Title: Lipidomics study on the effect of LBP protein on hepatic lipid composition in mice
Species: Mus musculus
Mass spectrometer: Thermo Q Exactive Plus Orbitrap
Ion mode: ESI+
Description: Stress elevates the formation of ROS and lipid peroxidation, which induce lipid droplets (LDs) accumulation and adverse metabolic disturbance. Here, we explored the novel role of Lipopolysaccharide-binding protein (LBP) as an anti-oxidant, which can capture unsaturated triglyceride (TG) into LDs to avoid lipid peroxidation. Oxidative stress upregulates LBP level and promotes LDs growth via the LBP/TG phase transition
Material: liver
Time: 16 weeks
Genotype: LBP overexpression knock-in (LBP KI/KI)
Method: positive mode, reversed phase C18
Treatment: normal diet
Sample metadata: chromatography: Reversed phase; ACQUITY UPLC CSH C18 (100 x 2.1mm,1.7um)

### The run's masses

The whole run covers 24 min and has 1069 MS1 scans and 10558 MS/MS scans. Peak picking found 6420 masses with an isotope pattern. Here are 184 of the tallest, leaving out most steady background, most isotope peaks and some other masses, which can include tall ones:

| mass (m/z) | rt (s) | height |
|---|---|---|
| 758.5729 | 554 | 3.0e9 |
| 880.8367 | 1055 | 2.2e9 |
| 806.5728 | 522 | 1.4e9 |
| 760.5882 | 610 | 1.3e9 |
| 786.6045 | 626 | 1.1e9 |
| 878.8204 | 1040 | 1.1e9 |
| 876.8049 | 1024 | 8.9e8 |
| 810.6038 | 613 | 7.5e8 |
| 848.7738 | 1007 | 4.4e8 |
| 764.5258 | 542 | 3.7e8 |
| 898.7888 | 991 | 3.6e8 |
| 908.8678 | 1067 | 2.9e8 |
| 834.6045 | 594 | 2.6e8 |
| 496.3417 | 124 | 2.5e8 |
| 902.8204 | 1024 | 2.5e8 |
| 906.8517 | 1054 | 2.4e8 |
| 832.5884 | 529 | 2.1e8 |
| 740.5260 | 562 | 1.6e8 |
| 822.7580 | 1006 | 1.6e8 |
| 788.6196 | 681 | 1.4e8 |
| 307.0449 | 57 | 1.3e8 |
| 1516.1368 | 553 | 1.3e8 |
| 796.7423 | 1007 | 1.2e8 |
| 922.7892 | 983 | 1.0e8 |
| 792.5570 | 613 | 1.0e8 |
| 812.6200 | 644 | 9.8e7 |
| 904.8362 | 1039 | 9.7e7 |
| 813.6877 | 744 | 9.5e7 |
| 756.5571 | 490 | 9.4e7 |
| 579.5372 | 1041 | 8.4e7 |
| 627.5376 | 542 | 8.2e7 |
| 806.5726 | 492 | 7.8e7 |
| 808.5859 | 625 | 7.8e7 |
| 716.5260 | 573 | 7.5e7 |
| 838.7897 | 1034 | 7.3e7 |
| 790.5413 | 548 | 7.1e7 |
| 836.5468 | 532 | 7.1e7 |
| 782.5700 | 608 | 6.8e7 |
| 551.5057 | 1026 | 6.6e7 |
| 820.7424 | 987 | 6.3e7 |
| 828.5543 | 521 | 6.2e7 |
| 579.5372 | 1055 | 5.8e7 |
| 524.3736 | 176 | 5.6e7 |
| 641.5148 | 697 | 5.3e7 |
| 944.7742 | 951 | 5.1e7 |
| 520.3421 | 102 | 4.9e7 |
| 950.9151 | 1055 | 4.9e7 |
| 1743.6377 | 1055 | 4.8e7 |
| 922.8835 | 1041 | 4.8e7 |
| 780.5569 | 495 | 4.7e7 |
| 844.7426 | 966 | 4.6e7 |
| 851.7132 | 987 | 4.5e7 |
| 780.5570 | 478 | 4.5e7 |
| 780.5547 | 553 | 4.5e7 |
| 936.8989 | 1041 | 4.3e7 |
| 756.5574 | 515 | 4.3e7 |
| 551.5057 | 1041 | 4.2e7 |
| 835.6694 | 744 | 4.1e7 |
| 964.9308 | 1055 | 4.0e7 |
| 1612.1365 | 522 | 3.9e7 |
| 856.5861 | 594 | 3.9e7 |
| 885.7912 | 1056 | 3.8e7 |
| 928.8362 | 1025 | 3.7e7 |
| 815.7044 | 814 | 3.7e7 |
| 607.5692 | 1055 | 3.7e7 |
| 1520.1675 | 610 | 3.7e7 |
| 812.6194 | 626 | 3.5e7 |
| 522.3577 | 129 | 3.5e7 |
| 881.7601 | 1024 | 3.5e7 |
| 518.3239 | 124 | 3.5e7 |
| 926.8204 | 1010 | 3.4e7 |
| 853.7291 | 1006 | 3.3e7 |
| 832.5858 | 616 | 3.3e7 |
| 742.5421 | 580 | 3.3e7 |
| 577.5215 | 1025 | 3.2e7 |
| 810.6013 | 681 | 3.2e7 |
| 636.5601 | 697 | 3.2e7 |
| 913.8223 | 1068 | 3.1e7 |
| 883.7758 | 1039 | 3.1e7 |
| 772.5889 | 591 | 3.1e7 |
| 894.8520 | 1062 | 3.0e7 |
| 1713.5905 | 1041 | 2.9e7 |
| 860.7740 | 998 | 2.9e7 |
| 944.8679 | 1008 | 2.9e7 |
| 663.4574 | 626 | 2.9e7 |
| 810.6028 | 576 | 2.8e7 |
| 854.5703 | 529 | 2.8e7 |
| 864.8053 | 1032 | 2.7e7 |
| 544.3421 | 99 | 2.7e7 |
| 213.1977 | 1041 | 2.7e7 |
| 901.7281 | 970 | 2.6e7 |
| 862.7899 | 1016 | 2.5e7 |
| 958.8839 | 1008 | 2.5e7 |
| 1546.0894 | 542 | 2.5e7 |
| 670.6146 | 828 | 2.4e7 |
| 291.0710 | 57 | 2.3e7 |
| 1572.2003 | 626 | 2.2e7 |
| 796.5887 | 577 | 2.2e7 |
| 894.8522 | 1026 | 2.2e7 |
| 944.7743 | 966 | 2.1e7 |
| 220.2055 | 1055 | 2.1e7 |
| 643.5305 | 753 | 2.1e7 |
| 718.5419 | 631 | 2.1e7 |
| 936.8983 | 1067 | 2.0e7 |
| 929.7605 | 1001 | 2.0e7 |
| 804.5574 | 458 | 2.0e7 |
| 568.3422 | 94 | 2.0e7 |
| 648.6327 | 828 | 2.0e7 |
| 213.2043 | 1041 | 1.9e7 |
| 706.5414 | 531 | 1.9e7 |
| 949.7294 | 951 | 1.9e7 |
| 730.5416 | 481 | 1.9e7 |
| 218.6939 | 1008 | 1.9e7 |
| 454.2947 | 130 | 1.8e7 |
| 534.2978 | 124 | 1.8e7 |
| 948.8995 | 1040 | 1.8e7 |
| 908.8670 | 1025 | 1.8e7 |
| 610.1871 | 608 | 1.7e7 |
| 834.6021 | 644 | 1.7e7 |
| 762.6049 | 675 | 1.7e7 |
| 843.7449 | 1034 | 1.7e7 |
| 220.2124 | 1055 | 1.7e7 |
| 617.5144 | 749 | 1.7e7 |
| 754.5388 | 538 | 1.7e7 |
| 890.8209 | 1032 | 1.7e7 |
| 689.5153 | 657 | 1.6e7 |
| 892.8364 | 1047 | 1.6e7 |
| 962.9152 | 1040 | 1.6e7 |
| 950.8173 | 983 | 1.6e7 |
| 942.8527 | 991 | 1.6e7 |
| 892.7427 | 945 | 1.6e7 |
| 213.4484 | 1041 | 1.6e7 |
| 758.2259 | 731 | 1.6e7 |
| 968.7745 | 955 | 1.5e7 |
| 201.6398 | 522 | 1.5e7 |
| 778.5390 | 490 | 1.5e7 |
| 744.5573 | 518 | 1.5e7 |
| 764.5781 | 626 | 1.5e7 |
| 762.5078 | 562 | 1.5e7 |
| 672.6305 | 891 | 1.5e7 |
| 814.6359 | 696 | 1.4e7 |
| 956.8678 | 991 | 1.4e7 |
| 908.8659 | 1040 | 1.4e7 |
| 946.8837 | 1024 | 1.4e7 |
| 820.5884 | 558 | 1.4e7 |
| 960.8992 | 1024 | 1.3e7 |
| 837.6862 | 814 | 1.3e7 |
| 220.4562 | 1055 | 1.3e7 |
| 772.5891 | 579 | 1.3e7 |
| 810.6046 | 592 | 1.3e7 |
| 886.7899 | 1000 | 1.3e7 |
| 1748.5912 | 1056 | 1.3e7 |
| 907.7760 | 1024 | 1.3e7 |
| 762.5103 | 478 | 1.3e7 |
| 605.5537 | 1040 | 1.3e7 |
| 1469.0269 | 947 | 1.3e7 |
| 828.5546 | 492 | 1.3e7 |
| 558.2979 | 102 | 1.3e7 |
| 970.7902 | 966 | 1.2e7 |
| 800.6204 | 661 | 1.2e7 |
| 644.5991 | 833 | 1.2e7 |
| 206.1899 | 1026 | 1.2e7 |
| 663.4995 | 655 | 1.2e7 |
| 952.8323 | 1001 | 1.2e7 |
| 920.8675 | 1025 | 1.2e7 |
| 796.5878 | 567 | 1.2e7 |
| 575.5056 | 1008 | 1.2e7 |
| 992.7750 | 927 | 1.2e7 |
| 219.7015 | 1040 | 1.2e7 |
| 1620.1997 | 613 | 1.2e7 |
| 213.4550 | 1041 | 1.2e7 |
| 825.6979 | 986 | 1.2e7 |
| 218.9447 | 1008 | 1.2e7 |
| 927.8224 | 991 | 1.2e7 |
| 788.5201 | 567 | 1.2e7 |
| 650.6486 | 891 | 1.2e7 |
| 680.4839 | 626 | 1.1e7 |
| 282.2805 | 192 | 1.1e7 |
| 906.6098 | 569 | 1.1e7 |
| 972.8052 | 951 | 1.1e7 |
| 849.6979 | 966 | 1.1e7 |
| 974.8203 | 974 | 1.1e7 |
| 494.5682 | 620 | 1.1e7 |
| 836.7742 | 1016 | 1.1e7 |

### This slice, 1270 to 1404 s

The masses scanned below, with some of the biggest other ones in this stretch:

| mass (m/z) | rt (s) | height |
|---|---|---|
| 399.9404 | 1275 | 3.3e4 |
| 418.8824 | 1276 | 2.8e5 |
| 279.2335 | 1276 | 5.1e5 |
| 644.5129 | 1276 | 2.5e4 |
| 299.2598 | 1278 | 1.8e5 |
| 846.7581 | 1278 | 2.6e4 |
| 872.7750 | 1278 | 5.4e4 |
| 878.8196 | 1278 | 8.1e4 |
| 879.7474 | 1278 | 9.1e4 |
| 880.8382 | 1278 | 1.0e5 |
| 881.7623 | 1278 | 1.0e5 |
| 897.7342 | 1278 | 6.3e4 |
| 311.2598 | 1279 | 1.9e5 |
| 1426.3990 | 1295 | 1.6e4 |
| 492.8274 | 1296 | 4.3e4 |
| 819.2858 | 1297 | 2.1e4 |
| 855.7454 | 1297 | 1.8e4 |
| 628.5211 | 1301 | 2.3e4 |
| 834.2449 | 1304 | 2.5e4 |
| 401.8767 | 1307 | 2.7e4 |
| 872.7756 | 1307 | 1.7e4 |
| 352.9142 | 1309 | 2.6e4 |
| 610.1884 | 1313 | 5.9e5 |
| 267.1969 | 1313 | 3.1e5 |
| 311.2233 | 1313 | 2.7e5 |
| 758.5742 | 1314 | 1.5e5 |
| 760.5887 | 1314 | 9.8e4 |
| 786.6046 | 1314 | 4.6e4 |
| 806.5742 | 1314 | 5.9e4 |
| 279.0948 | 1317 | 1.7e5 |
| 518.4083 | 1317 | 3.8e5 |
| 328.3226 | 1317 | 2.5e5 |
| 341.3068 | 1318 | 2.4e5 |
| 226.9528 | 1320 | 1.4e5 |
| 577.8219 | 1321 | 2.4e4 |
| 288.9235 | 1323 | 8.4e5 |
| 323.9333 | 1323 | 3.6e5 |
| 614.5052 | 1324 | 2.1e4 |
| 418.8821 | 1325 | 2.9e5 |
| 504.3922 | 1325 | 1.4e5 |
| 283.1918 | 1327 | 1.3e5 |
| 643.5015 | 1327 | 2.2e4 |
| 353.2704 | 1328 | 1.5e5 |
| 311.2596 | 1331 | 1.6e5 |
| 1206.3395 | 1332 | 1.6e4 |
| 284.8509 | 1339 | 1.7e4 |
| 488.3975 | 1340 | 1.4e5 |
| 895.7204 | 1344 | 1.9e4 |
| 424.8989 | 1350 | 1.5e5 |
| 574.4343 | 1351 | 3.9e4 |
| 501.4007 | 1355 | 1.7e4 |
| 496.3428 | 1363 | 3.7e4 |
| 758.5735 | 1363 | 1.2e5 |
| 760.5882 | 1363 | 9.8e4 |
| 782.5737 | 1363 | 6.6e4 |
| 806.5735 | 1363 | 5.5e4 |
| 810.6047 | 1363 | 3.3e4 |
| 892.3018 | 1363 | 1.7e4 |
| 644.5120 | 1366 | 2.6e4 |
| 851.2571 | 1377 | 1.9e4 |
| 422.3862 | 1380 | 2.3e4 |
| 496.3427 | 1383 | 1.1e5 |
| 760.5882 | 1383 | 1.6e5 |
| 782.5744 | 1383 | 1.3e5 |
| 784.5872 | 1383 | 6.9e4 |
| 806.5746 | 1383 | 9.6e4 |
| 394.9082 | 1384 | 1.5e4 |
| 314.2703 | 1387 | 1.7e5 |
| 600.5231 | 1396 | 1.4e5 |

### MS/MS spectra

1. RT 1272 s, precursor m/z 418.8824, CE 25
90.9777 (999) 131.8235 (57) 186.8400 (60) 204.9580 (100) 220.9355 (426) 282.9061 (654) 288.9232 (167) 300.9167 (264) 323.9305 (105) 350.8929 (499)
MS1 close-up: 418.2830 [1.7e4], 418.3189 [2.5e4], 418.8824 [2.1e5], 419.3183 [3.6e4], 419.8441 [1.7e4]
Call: Reads as inorganic or metal-containing ion. (p = 0.80)

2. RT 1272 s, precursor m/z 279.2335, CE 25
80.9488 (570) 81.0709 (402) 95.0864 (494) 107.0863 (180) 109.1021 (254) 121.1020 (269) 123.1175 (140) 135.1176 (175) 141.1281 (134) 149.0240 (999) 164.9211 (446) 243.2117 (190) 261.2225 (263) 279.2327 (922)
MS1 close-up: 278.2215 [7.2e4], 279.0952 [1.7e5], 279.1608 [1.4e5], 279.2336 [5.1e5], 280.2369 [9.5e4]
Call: Ion formula C18H31O2+; adduct and structure open. (p = 1.00) Likely class: Fatty Acyls. The spectrum may be mixed.
Assigned peaks: 279.2327 C18H31O2+ precursor; 141.1281 C9H17O+; 135.1176 C10H15+; 123.1175 C9H15+; 121.1020 C9H13+; 109.1021 C8H13+; 107.0863 C8H11+; 95.0864 C7H11+; 81.0709 C6H9+

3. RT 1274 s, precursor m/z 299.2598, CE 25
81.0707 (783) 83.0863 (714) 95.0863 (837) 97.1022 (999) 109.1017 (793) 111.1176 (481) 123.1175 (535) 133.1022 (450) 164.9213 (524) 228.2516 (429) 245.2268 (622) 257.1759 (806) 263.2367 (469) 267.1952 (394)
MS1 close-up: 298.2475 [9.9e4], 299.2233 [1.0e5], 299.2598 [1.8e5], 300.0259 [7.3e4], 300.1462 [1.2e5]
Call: Likely formula C18H34O3 ([M+H]+, ion C18H35O3+). (p = 0.76) The spectrum may be mixed.
Structure candidates for C18H34O3 [M+H]+, most likely first: FA 18:1+1O, CCCCCCCCC1OC1CCCCCCCC(=O)O (0.15); 10-Oxooctadecanoic acid, CCCCCCCCC(=O)CCCCCCCCC(=O)O (0.05); 12-Oxooctadecanoic acid, CCCCCCC(=O)CCCCCCCCCCC(=O)O (0.04); none of these (0.76)
Assigned peaks: 133.1022 C10H13+; 123.1175 C9H15+; 111.1176 C8H15+; 109.1017 C8H13+; 97.1022 C7H13+; 95.0863 C7H11+; 83.0863 C6H11+; 81.0707 C6H9+

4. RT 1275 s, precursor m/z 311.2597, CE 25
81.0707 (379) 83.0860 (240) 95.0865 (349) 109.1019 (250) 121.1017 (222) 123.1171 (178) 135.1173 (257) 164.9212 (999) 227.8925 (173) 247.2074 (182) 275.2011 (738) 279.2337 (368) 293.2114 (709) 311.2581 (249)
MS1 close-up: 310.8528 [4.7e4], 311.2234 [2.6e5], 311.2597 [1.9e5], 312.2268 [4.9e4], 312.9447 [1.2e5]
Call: Neutral losses: CH4O to 279.2337. By mass alone: 121.1017 C9H13+, 109.1019 C8H13+, 95.0865 C7H11+, 83.0860 C6H11+, 81.0707 C6H9+. The spectrum may be mixed.

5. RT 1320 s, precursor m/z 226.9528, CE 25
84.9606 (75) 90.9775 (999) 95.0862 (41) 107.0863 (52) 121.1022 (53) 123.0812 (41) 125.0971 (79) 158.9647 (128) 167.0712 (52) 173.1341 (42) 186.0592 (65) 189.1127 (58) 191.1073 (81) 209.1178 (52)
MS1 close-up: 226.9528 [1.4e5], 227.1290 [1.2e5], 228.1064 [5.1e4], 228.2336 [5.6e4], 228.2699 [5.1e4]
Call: No confident match or formula. The spectrum may be mixed.

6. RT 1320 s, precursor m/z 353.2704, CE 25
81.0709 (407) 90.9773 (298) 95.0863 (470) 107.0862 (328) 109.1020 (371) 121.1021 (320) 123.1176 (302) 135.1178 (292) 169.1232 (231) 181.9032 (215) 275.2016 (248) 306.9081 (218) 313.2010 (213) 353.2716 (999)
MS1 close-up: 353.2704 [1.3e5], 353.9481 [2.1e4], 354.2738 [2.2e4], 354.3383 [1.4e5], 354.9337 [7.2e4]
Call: Tentative composition C21H37O4+. (p = 0.77).
Assigned peaks: 353.2716 C21H37O4+ precursor; 169.1232 C10H17O2+; 135.1178 C10H15+; 123.1176 C9H15+; 121.1021 C9H13+; 109.1020 C8H13+; 107.0862 C8H11+; 95.0863 C7H11+; 81.0709 C6H9+

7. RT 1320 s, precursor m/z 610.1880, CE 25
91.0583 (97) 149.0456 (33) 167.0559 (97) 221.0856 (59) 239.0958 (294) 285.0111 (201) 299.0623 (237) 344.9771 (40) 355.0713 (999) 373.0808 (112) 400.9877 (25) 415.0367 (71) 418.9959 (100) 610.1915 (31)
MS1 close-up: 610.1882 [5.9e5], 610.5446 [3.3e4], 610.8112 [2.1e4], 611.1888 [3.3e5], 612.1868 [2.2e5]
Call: Reads as siloxane background ion. (p = 0.95)

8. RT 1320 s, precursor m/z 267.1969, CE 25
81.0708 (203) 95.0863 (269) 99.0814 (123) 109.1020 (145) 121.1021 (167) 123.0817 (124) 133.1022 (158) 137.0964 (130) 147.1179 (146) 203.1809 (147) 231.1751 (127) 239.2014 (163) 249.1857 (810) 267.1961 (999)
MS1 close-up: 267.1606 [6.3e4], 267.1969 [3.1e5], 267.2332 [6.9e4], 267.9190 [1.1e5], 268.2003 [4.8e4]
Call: Neutral losses: CH2O2 + H2O to 203.1809. By mass alone: 147.1179 C11H15+, 133.1022 C10H13+, 123.0817 C8H11O+, 121.1021 C9H13+, 109.1020 C8H13+, 99.0814 C6H11O+, 95.0863 C7H11+, 81.0708 C6H9+.

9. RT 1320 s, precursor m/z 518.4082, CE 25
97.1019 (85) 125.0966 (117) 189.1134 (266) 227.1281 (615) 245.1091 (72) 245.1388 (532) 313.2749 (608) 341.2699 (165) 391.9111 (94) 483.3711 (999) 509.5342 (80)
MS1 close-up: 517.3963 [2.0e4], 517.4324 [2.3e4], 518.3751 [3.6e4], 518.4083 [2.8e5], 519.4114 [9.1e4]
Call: Tentative composition C28H56NO7+.

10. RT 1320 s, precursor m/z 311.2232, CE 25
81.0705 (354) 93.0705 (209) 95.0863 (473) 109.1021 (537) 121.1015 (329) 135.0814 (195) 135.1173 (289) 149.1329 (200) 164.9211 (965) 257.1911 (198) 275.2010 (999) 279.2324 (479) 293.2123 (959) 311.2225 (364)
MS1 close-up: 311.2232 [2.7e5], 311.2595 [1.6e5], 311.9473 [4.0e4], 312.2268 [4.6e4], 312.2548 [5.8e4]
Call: Ion formula C18H31O4+; adduct and structure open.

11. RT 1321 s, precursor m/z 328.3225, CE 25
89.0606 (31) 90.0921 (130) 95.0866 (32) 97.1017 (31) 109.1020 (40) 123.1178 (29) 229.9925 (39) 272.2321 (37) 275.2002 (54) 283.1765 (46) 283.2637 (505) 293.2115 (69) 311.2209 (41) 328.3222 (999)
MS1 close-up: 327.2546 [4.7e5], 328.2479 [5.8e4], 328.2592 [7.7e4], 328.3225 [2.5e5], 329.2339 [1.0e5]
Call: Tentative composition C20H42NO2+. The call may need more than this one scan.

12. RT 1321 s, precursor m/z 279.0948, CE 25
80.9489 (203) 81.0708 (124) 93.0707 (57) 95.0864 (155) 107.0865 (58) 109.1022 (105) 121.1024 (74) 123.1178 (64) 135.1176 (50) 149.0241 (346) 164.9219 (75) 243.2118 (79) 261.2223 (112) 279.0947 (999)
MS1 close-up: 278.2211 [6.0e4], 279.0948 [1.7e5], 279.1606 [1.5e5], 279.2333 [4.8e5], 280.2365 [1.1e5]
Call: Tentative composition C18H16OP+. The call may need more than this one scan. The spectrum may be mixed.

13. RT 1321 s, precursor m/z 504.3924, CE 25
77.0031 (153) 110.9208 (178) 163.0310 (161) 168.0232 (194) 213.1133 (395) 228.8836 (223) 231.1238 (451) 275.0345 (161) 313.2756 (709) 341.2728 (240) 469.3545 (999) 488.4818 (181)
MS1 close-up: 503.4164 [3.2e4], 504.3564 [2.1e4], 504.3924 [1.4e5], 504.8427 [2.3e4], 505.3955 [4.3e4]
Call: Ion formula C27H54NO7+; adduct and structure open.

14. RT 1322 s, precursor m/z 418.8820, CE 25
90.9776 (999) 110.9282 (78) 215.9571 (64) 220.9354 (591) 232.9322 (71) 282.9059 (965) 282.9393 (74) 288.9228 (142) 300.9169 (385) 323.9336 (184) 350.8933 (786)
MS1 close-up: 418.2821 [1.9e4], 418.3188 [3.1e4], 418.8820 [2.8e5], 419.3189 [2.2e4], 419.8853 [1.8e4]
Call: Reads as inorganic or metal-containing ion. (p = 0.80)

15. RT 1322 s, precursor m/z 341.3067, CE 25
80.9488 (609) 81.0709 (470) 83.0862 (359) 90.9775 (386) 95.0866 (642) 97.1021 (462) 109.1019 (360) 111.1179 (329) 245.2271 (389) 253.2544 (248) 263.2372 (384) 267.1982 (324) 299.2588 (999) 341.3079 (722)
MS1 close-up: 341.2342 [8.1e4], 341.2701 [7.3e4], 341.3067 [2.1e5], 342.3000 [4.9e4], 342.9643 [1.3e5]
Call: Likely formula C21H40O3 ([M+H]+, ion C21H41O3+). (p = 0.81) The spectrum may be mixed.
Assigned peaks: 341.3079 C21H41O3+ precursor; 253.2544 C17H33O+ (loss of C4H8O2); 111.1179 C8H15+; 109.1019 C8H13+; 97.1021 C7H13+; 95.0866 C7H11+; 83.0862 C6H11+; 81.0709 C6H9+

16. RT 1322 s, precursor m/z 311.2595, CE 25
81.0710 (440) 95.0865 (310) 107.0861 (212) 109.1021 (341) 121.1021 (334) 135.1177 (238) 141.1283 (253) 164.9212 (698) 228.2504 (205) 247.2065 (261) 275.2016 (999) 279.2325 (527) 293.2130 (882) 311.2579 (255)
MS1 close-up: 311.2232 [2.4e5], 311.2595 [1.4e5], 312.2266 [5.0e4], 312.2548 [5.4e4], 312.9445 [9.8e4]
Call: Tentative composition C19H35O3+. The call may need more than this one scan. (p = 0.74) The spectrum may be mixed.
Assigned peaks: 311.2579 C19H35O3+ precursor; 141.1283 C9H17O+; 135.1177 C10H15+; 121.1021 C9H13+; 109.1021 C8H13+; 107.0861 C8H11+; 95.0865 C7H11+; 81.0710 C6H9+

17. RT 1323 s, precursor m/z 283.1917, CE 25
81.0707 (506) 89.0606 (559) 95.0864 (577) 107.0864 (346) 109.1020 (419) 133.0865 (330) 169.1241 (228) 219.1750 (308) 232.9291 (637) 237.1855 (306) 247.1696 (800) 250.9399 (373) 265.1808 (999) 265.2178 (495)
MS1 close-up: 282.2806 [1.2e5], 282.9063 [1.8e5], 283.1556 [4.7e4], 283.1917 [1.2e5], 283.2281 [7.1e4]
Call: Ion formula C16H27O4+; adduct and structure open. (p = 0.99) The spectrum may be mixed.
Assigned peaks: 169.1241 C10H17O2+; 109.1020 C8H13+; 107.0864 C8H11+; 95.0864 C7H11+; 81.0707 C6H9+

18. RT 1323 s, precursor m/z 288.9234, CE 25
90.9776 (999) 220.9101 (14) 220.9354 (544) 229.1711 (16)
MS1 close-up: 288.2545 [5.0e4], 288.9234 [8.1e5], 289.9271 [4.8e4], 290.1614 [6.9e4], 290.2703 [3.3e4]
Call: Reads as inorganic or metal-containing ion. (p = 0.65)

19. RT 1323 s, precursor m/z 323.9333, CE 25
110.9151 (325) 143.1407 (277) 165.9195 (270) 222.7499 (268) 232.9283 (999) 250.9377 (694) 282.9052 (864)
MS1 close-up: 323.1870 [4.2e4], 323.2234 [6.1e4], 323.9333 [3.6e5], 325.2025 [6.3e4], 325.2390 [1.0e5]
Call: Reads as inorganic or metal-containing ion. (p = 0.80)

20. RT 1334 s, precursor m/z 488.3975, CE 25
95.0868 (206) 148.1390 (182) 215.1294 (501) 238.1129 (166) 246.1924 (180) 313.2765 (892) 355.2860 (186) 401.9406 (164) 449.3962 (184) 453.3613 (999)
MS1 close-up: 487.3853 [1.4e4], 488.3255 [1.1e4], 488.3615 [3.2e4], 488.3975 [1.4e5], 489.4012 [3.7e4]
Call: Likely formula C27H50O6 ([M+NH4]+, ion C27H54NO6+). (p = 0.94).
Assigned peaks: 453.3613 C27H49O5+ (loss of H2O + NH3); 355.2860 C21H39O4+; 313.2765 C19H37O3+; 215.1294 C11H19O4+; 95.0868 C7H11+

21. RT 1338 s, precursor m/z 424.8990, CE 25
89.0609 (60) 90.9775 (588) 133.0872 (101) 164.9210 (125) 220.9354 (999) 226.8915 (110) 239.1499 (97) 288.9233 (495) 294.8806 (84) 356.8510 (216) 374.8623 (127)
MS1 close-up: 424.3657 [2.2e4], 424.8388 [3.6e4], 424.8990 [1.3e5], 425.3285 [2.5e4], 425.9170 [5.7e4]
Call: By mass alone: 133.0872 C6H13O3+, 89.0609 C4H9O2+.

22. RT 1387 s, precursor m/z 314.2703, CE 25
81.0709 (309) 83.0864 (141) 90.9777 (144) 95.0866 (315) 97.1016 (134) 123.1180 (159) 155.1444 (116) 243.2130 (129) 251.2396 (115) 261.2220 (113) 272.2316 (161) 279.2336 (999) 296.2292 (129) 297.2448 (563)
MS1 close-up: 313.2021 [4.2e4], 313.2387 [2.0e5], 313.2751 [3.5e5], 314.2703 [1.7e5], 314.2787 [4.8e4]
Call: Ion formula C18H36NO3+; adduct and structure open. (p = 1.00).
Assigned peaks: 297.2448 C18H33O3+ (loss of NH3); 279.2336 C18H31O2+ (loss of H2O + NH3); 251.2396 C17H31O+ (loss of CH5NO2); 243.2130 C18H27+; 155.1444 C10H19O+; 123.1180 C9H15+; 97.1016 C7H13+; 95.0866 C7H11+; 83.0864 C6H11+; 81.0709 C6H9+

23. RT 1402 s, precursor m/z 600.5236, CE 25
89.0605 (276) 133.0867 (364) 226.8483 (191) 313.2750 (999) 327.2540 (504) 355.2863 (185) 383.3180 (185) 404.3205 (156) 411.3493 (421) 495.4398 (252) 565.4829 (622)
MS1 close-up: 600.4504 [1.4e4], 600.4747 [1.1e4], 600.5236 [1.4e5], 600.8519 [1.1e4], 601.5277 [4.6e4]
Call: Level 3: TG 32:0 | C35H66O6 | [M+NH4]+.
Assigned peaks: 411.3493 C25H47O4+; 383.3180 C23H43O4+; 355.2863 C21H39O4+

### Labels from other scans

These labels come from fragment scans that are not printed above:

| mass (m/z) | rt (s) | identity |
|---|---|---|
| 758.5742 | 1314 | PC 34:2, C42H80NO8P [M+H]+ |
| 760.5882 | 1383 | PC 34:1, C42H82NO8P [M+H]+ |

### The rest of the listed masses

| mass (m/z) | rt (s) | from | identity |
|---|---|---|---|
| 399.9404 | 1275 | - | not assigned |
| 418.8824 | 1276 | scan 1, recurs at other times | probably an inorganic or metal-containing ion (perhaps background, or a peak's tail) |
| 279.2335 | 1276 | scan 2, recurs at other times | C18H31O2+ (the spectrum may be mixed) (perhaps background, or a peak's tail) |
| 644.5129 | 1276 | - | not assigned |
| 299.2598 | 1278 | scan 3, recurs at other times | probably C18H34O3 [M+H]+ (the spectrum may be mixed) (perhaps background, or a peak's tail) |
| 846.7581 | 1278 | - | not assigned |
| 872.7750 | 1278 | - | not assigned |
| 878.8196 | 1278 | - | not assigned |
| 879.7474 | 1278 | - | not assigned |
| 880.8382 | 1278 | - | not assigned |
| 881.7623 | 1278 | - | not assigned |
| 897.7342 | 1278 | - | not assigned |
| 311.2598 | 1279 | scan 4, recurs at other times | not assigned (perhaps background, or a peak's tail) |
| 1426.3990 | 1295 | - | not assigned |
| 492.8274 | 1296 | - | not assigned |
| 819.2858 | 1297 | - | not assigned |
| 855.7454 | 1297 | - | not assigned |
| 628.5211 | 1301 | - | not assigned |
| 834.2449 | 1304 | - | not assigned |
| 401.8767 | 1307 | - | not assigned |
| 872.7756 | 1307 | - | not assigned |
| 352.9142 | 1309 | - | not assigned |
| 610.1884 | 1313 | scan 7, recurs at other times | probably a siloxane background ion (perhaps background, or a peak's tail) |
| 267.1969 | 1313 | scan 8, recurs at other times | not assigned (perhaps background, or a peak's tail) |
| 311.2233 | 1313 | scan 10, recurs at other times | probably C18H31O4+ (perhaps background, or a peak's tail) |
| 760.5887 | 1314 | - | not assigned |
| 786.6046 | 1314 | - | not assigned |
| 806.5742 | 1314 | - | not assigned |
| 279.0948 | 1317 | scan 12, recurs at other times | tentatively C18H16OP+ (the spectrum may be mixed) (perhaps background, or a peak's tail) |
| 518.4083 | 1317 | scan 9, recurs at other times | tentatively C28H56NO7+ (perhaps background, or a peak's tail) |
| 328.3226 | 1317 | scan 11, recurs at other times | tentatively C20H42NO2+ (perhaps background, or a peak's tail) |
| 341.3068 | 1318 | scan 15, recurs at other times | probably C21H40O3 [M+H]+ (the spectrum may be mixed) (perhaps background, or a peak's tail) |
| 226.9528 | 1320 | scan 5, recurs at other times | not assigned (perhaps background, or a peak's tail) |
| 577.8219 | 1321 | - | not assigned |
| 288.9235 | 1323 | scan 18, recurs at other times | probably an inorganic or metal-containing ion (perhaps background, or a peak's tail) |
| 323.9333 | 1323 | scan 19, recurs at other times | probably an inorganic or metal-containing ion (perhaps background, or a peak's tail) |
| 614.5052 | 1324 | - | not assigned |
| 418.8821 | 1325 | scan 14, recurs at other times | probably an inorganic or metal-containing ion (perhaps background, or a peak's tail) |
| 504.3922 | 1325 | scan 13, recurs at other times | probably C27H54NO7+ (perhaps background, or a peak's tail) |
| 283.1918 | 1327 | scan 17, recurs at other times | C16H27O4+ (the spectrum may be mixed) (perhaps background, or a peak's tail) |
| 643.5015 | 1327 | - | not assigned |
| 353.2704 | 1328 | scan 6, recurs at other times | tentatively C21H37O4+ (perhaps background, or a peak's tail) |
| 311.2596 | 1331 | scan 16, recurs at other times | tentatively C19H35O3+ (the spectrum may be mixed) (perhaps background, or a peak's tail) |
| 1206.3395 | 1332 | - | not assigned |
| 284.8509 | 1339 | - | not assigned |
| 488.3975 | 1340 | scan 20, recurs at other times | probably C27H50O6 [M+NH4]+ (perhaps background, or a peak's tail) |
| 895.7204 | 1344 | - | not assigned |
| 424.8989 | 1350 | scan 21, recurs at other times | not assigned (perhaps background, or a peak's tail) |
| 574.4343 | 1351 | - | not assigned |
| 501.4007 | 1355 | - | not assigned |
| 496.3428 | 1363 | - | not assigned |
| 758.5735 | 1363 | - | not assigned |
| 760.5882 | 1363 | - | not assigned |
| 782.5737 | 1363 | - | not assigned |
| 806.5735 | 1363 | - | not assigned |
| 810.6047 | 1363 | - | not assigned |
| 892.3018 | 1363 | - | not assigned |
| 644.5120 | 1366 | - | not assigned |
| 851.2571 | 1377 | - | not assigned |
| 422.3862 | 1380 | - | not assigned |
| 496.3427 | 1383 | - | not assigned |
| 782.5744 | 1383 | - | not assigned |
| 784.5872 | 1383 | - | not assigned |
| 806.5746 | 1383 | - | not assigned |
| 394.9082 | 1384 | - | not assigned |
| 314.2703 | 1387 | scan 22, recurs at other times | C18H36NO3+ (perhaps background, or a peak's tail) |
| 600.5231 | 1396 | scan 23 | TG 32:0, C35H66O6 [M+NH4]+ |